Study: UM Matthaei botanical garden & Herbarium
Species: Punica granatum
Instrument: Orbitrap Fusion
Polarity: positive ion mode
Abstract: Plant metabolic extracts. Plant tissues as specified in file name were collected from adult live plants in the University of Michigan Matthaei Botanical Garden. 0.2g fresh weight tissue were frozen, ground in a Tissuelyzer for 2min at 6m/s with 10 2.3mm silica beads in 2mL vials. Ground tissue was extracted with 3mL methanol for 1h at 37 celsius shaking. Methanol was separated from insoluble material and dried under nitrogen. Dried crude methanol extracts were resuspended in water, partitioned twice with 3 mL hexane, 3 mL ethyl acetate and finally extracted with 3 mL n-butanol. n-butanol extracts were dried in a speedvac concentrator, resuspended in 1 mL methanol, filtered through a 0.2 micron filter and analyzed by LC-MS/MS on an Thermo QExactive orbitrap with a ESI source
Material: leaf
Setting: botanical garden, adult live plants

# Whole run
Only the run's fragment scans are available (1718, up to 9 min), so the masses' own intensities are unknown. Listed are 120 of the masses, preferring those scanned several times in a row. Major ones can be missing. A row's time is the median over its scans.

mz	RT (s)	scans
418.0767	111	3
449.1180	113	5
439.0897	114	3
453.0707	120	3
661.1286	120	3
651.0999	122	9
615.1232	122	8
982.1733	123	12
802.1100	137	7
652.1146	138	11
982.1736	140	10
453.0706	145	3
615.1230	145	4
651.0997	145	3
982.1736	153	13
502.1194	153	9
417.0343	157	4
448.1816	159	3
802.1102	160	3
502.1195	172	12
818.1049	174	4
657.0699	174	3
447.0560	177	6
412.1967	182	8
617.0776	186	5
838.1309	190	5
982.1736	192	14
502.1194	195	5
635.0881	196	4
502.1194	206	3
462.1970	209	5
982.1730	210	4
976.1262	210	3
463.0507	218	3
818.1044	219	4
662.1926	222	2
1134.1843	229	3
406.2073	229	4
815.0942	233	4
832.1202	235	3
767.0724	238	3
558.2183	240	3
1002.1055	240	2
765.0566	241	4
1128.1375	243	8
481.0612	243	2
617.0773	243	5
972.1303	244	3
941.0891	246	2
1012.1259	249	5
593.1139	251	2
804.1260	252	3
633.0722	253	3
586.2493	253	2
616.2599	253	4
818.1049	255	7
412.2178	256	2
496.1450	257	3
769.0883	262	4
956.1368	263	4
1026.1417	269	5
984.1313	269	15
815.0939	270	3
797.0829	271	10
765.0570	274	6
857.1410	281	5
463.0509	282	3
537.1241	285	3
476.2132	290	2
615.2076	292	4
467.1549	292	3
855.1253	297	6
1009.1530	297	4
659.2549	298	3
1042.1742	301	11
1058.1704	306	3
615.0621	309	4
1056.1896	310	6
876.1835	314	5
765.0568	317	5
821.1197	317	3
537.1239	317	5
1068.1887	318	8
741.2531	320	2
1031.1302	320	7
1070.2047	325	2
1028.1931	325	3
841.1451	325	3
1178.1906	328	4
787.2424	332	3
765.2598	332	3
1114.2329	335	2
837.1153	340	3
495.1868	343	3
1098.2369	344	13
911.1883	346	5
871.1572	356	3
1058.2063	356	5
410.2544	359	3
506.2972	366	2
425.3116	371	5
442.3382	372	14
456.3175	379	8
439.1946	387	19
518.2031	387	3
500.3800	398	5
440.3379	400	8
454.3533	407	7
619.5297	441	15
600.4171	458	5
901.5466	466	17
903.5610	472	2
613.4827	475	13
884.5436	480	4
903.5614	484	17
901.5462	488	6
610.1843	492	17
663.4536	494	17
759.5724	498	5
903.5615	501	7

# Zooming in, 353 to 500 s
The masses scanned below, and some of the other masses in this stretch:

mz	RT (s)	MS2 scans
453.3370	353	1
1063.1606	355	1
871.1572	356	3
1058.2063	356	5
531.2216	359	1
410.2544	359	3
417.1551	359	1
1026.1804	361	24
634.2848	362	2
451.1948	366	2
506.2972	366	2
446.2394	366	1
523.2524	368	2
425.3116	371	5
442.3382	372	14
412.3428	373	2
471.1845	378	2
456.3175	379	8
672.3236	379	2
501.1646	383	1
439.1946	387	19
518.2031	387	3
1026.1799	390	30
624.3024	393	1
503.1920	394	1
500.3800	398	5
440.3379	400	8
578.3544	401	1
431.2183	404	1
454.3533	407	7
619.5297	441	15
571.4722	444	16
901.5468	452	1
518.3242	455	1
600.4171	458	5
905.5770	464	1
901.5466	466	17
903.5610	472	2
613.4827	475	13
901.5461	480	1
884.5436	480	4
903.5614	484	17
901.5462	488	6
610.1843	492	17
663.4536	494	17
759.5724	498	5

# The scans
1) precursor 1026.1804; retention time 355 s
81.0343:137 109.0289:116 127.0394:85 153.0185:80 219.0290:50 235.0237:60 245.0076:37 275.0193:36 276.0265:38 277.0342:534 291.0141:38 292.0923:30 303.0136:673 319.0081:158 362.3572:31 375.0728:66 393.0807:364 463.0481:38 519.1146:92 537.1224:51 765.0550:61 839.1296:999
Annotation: Ion formula probably C45H40NO27+.
Fragment ions:
  81.0343 C5H5O+
  109.0289 C6H5O2+
  153.0185 C7H5O4+
  219.0290 C11H7O5+
  235.0237 C11H7O6+
  277.0342 C13H9O7+
  375.0728 C18H15O9+
  393.0807 C18H17O10+
  519.1146 C24H23O13+
  765.0550 C34H21O21+
  839.1296 C38H31O22+

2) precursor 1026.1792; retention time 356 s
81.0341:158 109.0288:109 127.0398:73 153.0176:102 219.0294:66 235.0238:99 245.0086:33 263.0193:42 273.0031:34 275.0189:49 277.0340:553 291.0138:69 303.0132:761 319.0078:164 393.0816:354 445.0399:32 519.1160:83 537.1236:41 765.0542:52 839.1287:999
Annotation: Ion formula probably C45H40NO27+.
Fragment ions:
  81.0341 C5H5O+
  109.0288 C6H5O2+
  153.0176 C7H5O4+
  219.0294 C11H7O5+
  235.0238 C11H7O6+
  263.0193 C12H7O7+
  275.0189 C13H7O7+
  277.0340 C13H9O7+
  291.0138 C13H7O8+
  393.0816 C18H17O10+
  765.0542 C34H21O21+
  839.1287 C38H31O22+

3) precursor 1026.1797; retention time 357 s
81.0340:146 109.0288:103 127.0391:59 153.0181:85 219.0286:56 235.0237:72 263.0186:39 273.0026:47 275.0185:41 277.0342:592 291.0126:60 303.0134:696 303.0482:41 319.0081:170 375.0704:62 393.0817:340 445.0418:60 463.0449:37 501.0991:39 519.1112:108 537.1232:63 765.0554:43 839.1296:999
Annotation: Ion formula probably C45H40NO27+.
Fragment ions:
  81.0340 C5H5O+
  109.0288 C6H5O2+
  153.0181 C7H5O4+
  219.0286 C11H7O5+
  235.0237 C11H7O6+
  275.0185 C13H7O7+
  277.0342 C13H9O7+
  291.0126 C13H7O8+
  375.0704 C18H15O9+
  393.0817 C18H17O10+
  445.0418 C20H13O12+
  765.0554 C34H21O21+
  839.1296 C38H31O22+

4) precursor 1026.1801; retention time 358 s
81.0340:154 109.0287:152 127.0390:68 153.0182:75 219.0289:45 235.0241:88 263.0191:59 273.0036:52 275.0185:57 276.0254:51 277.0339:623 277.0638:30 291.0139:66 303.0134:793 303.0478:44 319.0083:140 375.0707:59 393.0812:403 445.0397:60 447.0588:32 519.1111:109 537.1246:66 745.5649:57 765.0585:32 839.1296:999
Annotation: Ion formula probably C45H40NO27+. Class: Tannins.
Fragment ions:
  81.0340 C5H5O+
  109.0287 C6H5O2+
  153.0182 C7H5O4+
  219.0289 C11H7O5+
  235.0241 C11H7O6+
  263.0191 C12H7O7+
  275.0185 C13H7O7+
  277.0339 C13H9O7+
  291.0139 C13H7O8+
  375.0707 C18H15O9+
  393.0812 C18H17O10+
  445.0397 C20H13O12+
  839.1296 C38H31O22+

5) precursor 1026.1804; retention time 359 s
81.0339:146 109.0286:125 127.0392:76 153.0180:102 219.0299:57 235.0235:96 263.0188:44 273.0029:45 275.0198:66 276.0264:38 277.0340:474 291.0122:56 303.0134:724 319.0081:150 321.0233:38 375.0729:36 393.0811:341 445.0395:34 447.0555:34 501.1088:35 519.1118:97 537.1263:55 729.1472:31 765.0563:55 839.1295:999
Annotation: Ion formula probably C45H40NO27+.
Fragment ions:
  81.0339 C5H5O+
  109.0286 C6H5O2+
  153.0180 C7H5O4+
  219.0299 C11H7O5+
  235.0235 C11H7O6+
  263.0188 C12H7O7+
  275.0198 C13H7O7+
  277.0340 C13H9O7+
  393.0811 C18H17O10+
  519.1118 C24H23O13+
  765.0563 C34H21O21+
  839.1295 C38H31O22+

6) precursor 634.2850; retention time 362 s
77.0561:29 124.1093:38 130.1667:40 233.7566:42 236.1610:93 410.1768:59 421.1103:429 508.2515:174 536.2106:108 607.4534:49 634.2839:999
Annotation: Ion formula probably C30H45NNaO12+. Another ion of the same compound would help confirm this.
Fragment ions:
  124.1093 C6H15NNa+
  421.1103 C18H22NaO10+
  508.2515 C24H39NNaO9+
  634.2839 C30H45NNaO12+ (precursor)

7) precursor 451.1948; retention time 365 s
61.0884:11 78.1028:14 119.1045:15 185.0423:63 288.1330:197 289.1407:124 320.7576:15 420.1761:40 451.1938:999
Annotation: [M+Na]+ of C21H32O9; a weak lead is CCCCOCC=Cc1cc(OC)c(OC2OC(CO)C(O)C(O)C2O)c(OC)c1 or something close to it. Class: Organooxygen compounds.
Fragment ions:
  185.0423 C6H10NaO5+
  288.1330 C15H21NaO4+•
  289.1407 C15H22NaO4+
  420.1761 C20H29NaO8+•
  451.1938 C21H32NaO9+ (precursor)

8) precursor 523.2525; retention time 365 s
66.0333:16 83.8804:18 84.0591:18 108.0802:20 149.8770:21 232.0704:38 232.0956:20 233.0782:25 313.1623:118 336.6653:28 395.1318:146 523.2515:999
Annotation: Ion formula probably C27H39O10+. This scan alone may not settle the call.

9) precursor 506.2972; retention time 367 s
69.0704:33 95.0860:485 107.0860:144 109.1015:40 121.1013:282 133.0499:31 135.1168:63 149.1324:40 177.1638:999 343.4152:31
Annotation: C24H44NO10+; most likely C24H40O10 as [M+NH4]+. No structure assigned.
Fragment ions:
  95.0860 C7H11+
  107.0860 C8H11+
  109.1015 C8H13+
  121.1013 C9H13+
  135.1168 C10H15+
  177.1638 C13H21+
Possible structures for C24H40O10 [M+NH4]+ (probability):
  alpha-Ionol O-[arabinosyl-(1->6)-glucoside], CC1=CCCC(C)(C)C1C=CC(C)OC1OC(COC2OC(CO)C(O)C2O)C(O)C(O)C1O 0.23
  CC1=C(C=CC(C)OC2OC(COC3OCC(O)C(O)C3O)C(O)C(O)C2O)C(C)(C)CCC1 (in silico) 0.12
  none of these 0.65

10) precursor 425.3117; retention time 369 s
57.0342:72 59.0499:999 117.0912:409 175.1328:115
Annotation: Neutral formula C21H44O8 ([M+H]+); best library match PPG (7), SMILES CC(O)COC(C)COC(C)COC(C)COC(C)COC(C)COC(C)CO.
Fragment ions:
  57.0342 C3H5O+
  59.0499 C3H7O+
  117.0912 C6H13O2+
  175.1328 C9H19O3+

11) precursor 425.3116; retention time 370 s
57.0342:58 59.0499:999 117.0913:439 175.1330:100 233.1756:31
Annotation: Level 2: PPG (7) | C21H44O8 | [M+H]+ | CC(O)COC(C)COC(C)COC(C)COC(C)COC(C)COC(C)CO Regioisomers cannot be ruled out by MS2.
Fragment ions:
  57.0342 C3H5O+
  59.0499 C3H7O+
  117.0913 C6H13O2+
  175.1330 C9H19O3+

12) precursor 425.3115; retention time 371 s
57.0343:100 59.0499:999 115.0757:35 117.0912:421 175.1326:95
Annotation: Putatively PPG (7) (C21H44O8, [M+H]+): CC(O)COC(C)COC(C)COC(C)COC(C)COC(C)COC(C)CO Stereochemistry is not determined.
Fragment ions:
  57.0343 C3H5O+
  59.0499 C3H7O+
  115.0757 C6H11O2+
  117.0912 C6H13O2+
  175.1326 C9H19O3+

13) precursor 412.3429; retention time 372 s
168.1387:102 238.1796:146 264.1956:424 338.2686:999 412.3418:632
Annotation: Ion formula probably C24H46NO4+.
Fragment ions:
  168.1387 C10H18NO+
  238.1796 C14H24NO2+
  338.2686 C20H36NO3+
  412.3418 C24H46NO4+ (precursor)

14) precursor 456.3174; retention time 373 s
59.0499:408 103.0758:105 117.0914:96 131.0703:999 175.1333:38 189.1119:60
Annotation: C21H46NO9+; most likely C21H42O9 as [M+NH4]+. No structure assigned.
Fragment ions:
  59.0499 C3H7O+
  103.0758 C5H11O2+
  117.0914 C6H13O2+
  131.0703 C6H11O3+
  189.1119 C9H17O4+
Possible structures for C21H42O9 [M+NH4]+ (probability):
  CC(O)COC(C)COC(C)COC(C)COC(C)COC(C)COC(C)C(=O)O (in silico) 0.15
  CC(O)COC(C)COC(C)COC(C)COC(C)COC(C)COCCC(=O)O 0.05
  none of these 0.80

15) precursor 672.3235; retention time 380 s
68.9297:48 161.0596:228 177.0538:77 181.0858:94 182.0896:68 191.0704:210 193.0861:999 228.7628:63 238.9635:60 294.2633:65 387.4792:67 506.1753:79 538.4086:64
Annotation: C32H50NO14+; most likely C32H46O14 as [M+NH4]+. No structure assigned. This scan alone may not settle the call.
Fragment ions:
  161.0596 C10H9O2+
  181.0858 C10H13O3+
  191.0704 C11H11O3+
  193.0861 C11H13O3+

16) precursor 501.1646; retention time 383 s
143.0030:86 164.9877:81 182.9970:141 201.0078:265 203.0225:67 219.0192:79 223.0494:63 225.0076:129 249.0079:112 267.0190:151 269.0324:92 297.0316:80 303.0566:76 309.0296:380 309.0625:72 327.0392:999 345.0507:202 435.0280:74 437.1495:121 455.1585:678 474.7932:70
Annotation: Formula candidates: C20H29N4O9S+, score 0.10. Losses from the precursor: CH2O2 to 455.1585, CH2O2 + H2O to 437.1495.

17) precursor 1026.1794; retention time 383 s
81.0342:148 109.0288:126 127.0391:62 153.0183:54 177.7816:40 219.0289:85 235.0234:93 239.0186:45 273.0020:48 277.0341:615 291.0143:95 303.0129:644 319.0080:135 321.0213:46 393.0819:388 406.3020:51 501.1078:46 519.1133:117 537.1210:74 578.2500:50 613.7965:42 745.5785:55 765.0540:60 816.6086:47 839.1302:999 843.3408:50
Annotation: Ion formula probably C45H40NO27+. Class: Tannins.
Fragment ions:
  81.0342 C5H5O+
  109.0288 C6H5O2+
  153.0183 C7H5O4+
  219.0289 C11H7O5+
  235.0234 C11H7O6+
  239.0186 C10H7O7+
  277.0341 C13H9O7+
  291.0143 C13H7O8+
  393.0819 C18H17O10+
  501.1078 C17H25O17+
  519.1133 C24H23O13+
  765.0540 C34H21O21+
  839.1302 C38H31O22+

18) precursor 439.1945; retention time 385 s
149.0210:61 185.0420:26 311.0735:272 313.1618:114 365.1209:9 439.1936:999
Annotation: C20H32NaO9+; most likely C20H32O9 as [M+Na]+. No structure assigned.
Fragment ions:
  149.0210 C6H6NaO3+
  185.0420 C6H10NaO5+
  311.0735 C12H16NaO8+
  313.1618 C14H26NaO6+
  439.1936 C20H32NaO9+ (precursor)

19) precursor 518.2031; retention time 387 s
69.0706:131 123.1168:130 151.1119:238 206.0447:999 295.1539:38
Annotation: C26H32NO10+; most likely C26H31NO10 as [M+H]+. No structure assigned.
Fragment ions:
  69.0706 C5H9+
  123.1168 C9H15+
  151.1119 C10H15O+
  206.0447 C10H8NO4+

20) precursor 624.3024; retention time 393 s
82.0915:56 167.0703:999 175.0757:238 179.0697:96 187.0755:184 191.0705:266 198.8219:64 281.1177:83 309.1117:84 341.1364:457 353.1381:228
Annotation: C31H46NO12+; most likely C31H42O12 as [M+NH4]+. No structure assigned.
Fragment ions:
  167.0703 C9H11O3+
  175.0757 C11H11O2+
  179.0697 C10H11O3+
  187.0755 C12H11O2+
  191.0705 C11H11O3+
  281.1177 C18H17O3+
  309.1117 C19H17O4+
Possible structures for C31H42O12 [M+NH4]+ (probability):
  CCCCOCC=Cc1cc(OC)c2c(c1)C(COC1OC(CO)C(O)C(O)C1O)C(c1cc(OC)c(O)c(OC)c1)O2 (in silico) 0.12
  CCCCOCC=Cc1cc(OC)c2c(c1)C(CO)C(c1cc(OC)c(OC3OC(CO)C(O)C(O)C3O)c(OC)c1)O2 (in silico) 0.05
  none of these 0.83

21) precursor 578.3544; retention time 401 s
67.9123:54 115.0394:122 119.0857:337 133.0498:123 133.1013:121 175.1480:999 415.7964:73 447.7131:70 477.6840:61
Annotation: Formula candidates: C28H52NO11+, score 0.50. If C28H52NO11+: assigned product ions: 175.1480 C13H19+, 133.1013 C10H13+, 133.0498 C5H9O4+, 119.0857 C9H11+, 115.0394 C5H7O3+.

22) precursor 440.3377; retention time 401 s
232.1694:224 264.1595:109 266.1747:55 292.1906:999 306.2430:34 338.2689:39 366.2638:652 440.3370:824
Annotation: Formula candidates: C25H46NO5+, score 0.49.

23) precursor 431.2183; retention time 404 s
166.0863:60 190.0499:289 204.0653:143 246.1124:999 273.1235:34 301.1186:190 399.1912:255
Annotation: C23H31N2O6+; most likely C23H30N2O6 as [M+H]+. No structure assigned.
Fragment ions:
  166.0863 C9H12NO2+
  190.0499 C10H8NO3+
  204.0653 C11H10NO3+
  246.1124 C14H16NO3+
  301.1186 C16H17N2O4+
  399.1912 C22H27N2O5+

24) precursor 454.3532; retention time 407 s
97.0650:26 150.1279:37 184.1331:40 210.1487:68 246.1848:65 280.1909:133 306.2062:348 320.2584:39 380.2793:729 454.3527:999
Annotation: Formula candidates: C26H48NO5+, score 0.64. If C26H48NO5+: fragment formulas: 380.2793 C22H38NO4+, 320.2584 C20H34NO2+, 280.1909 C16H26NO3+, 246.1848 C16H24NO+, 210.1487 C12H20NO2+, 184.1331 C10H18NO2+, 150.1279 C10H16N+.

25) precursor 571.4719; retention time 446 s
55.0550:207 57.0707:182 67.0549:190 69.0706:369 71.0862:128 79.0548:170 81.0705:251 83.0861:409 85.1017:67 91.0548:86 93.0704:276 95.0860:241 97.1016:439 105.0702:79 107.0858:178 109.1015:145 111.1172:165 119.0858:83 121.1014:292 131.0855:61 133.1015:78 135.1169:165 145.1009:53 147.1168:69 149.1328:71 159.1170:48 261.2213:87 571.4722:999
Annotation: Ion formula probably C37H63O4+.
Fragment ions:
  55.0550 C4H7+
  57.0707 C4H9+
  67.0549 C5H7+
  69.0706 C5H9+
  71.0862 C5H11+
  79.0548 C6H7+
  81.0705 C6H9+
  83.0861 C6H11+
  85.1017 C6H13+
  91.0548 C7H7+
  93.0704 C7H9+
  95.0860 C7H11+
  97.1016 C7H13+
  105.0702 C8H9+
  107.0858 C8H11+
  109.1015 C8H13+
  111.1172 C8H15+
  119.0858 C9H11+
  121.1014 C9H13+
  131.0855 C10H11+
  133.1015 C10H13+
  135.1169 C10H15+
  145.1009 C11H13+
  147.1168 C11H15+
  149.1328 C11H17+
  159.1170 C12H15+
  261.2213 C18H29O+
  571.4722 C37H63O4+ (precursor)

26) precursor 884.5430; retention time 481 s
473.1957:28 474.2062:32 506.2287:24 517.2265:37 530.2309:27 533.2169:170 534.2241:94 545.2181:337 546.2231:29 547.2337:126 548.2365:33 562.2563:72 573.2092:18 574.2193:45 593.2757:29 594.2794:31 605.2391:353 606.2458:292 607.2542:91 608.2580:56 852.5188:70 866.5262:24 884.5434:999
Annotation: Ion formula probably C55H71N4O6+. The selected precursor is its M+1 isotope peak.

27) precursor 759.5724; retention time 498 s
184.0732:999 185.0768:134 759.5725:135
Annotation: [M+H]+ of PC 34:2, C42H80NO8P. The selected precursor is its M+1 isotope peak.

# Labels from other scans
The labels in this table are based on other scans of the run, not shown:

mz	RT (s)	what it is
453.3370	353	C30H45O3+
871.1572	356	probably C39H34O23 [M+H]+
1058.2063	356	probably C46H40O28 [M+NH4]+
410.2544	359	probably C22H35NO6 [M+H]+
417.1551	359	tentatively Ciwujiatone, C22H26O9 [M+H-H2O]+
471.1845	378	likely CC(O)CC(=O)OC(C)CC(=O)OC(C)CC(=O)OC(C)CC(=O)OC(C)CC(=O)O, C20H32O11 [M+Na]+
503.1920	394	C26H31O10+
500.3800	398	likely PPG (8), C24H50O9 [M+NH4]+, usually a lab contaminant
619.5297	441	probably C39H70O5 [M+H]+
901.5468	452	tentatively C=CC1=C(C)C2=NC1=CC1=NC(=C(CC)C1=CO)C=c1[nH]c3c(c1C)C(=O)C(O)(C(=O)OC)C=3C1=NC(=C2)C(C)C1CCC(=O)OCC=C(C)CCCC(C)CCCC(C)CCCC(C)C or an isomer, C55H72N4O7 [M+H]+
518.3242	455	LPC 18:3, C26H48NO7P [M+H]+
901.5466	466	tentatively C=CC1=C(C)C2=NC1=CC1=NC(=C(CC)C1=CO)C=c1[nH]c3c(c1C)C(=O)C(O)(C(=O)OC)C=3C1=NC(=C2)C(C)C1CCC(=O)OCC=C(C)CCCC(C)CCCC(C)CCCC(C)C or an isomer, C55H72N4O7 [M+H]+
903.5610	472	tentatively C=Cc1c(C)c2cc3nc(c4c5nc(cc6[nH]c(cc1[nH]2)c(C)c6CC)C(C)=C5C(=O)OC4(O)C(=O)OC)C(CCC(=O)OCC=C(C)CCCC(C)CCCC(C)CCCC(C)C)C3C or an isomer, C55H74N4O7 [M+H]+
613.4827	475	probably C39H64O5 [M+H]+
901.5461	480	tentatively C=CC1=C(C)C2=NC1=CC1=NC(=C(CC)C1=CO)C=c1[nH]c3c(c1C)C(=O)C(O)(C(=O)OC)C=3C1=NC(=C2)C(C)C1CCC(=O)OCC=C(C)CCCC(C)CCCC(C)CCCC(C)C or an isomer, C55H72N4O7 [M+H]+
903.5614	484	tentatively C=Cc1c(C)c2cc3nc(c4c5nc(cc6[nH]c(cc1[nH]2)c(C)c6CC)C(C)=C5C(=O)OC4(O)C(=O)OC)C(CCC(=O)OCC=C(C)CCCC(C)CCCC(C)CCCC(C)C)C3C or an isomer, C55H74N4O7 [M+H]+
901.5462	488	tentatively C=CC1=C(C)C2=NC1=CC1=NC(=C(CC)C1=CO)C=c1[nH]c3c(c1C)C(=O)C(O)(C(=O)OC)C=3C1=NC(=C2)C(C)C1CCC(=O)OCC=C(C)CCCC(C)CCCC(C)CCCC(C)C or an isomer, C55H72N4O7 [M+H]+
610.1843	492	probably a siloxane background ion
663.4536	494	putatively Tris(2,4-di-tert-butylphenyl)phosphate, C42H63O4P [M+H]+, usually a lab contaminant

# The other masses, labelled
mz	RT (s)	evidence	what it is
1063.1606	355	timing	probably [M+Na]+ of the molecule that gives 1058.2063 (C46H40O28)
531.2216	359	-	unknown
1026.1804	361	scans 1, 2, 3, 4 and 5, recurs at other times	tentatively C45H40NO27+ (perhaps background, or a peak's tail)
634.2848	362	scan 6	tentatively C30H45NNaO12+
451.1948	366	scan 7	tentatively CCCCOCC=Cc1cc(OC)c(OC2OC(CO)C(O)C(O)C2O)c(OC)c1 or an isomer, C21H32O9 [M+Na]+
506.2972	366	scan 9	probably C24H40O10 [M+NH4]+
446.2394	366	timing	probably [M+NH4]+ of the molecule that gives 451.1948 (C21H32O9)
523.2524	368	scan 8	tentatively C27H39O10+
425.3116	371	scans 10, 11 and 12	putatively PPG (7), C21H44O8 [M+H]+, usually a lab contaminant
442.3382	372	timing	probably [M+NH4]+ of the molecule that gives 425.3116 (putatively PPG (7)), usually a lab contaminant
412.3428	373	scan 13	tentatively C24H46NO4+
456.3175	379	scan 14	probably C21H42O9 [M+NH4]+
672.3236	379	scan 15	probably C32H46O14 [M+NH4]+
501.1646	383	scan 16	unknown
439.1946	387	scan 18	probably C20H32O9 [M+Na]+
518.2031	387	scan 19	probably C26H31NO10 [M+H]+
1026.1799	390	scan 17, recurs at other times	tentatively C45H40NO27+ (perhaps background, or a peak's tail)
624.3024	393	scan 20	probably C31H42O12 [M+NH4]+
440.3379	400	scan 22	unknown
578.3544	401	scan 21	unknown
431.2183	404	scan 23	probably C23H30N2O6 [M+H]+
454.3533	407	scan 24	unknown
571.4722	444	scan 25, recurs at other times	tentatively C37H63O4+ (perhaps background, or a peak's tail)
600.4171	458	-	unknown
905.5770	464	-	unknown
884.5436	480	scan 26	perhaps an isotope peak of C55H71N4O6+
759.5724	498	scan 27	perhaps an isotope peak of C42H81NO8P+

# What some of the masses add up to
- At 356 s, 2 masses probably come from one molecule, C46H40O28: 1058.2063 [M+NH4]+ and 1063.1606 [M+Na]+.
- At 366 s, 2 masses probably come from one molecule, tentatively CCCCOCC=Cc1cc(OC)c(OC2OC(CO)C(O)C(O)C2O)c(OC)c1 or an isomer (C21H32O9): 451.1948 [M+Na]+ and 446.2394 [M+NH4]+.
- At 371 s, 2 masses probably come from one molecule, putatively PPG (7) (C21H44O8), usually a lab contaminant: 425.3116 [M+H]+ and 442.3382 [M+NH4]+.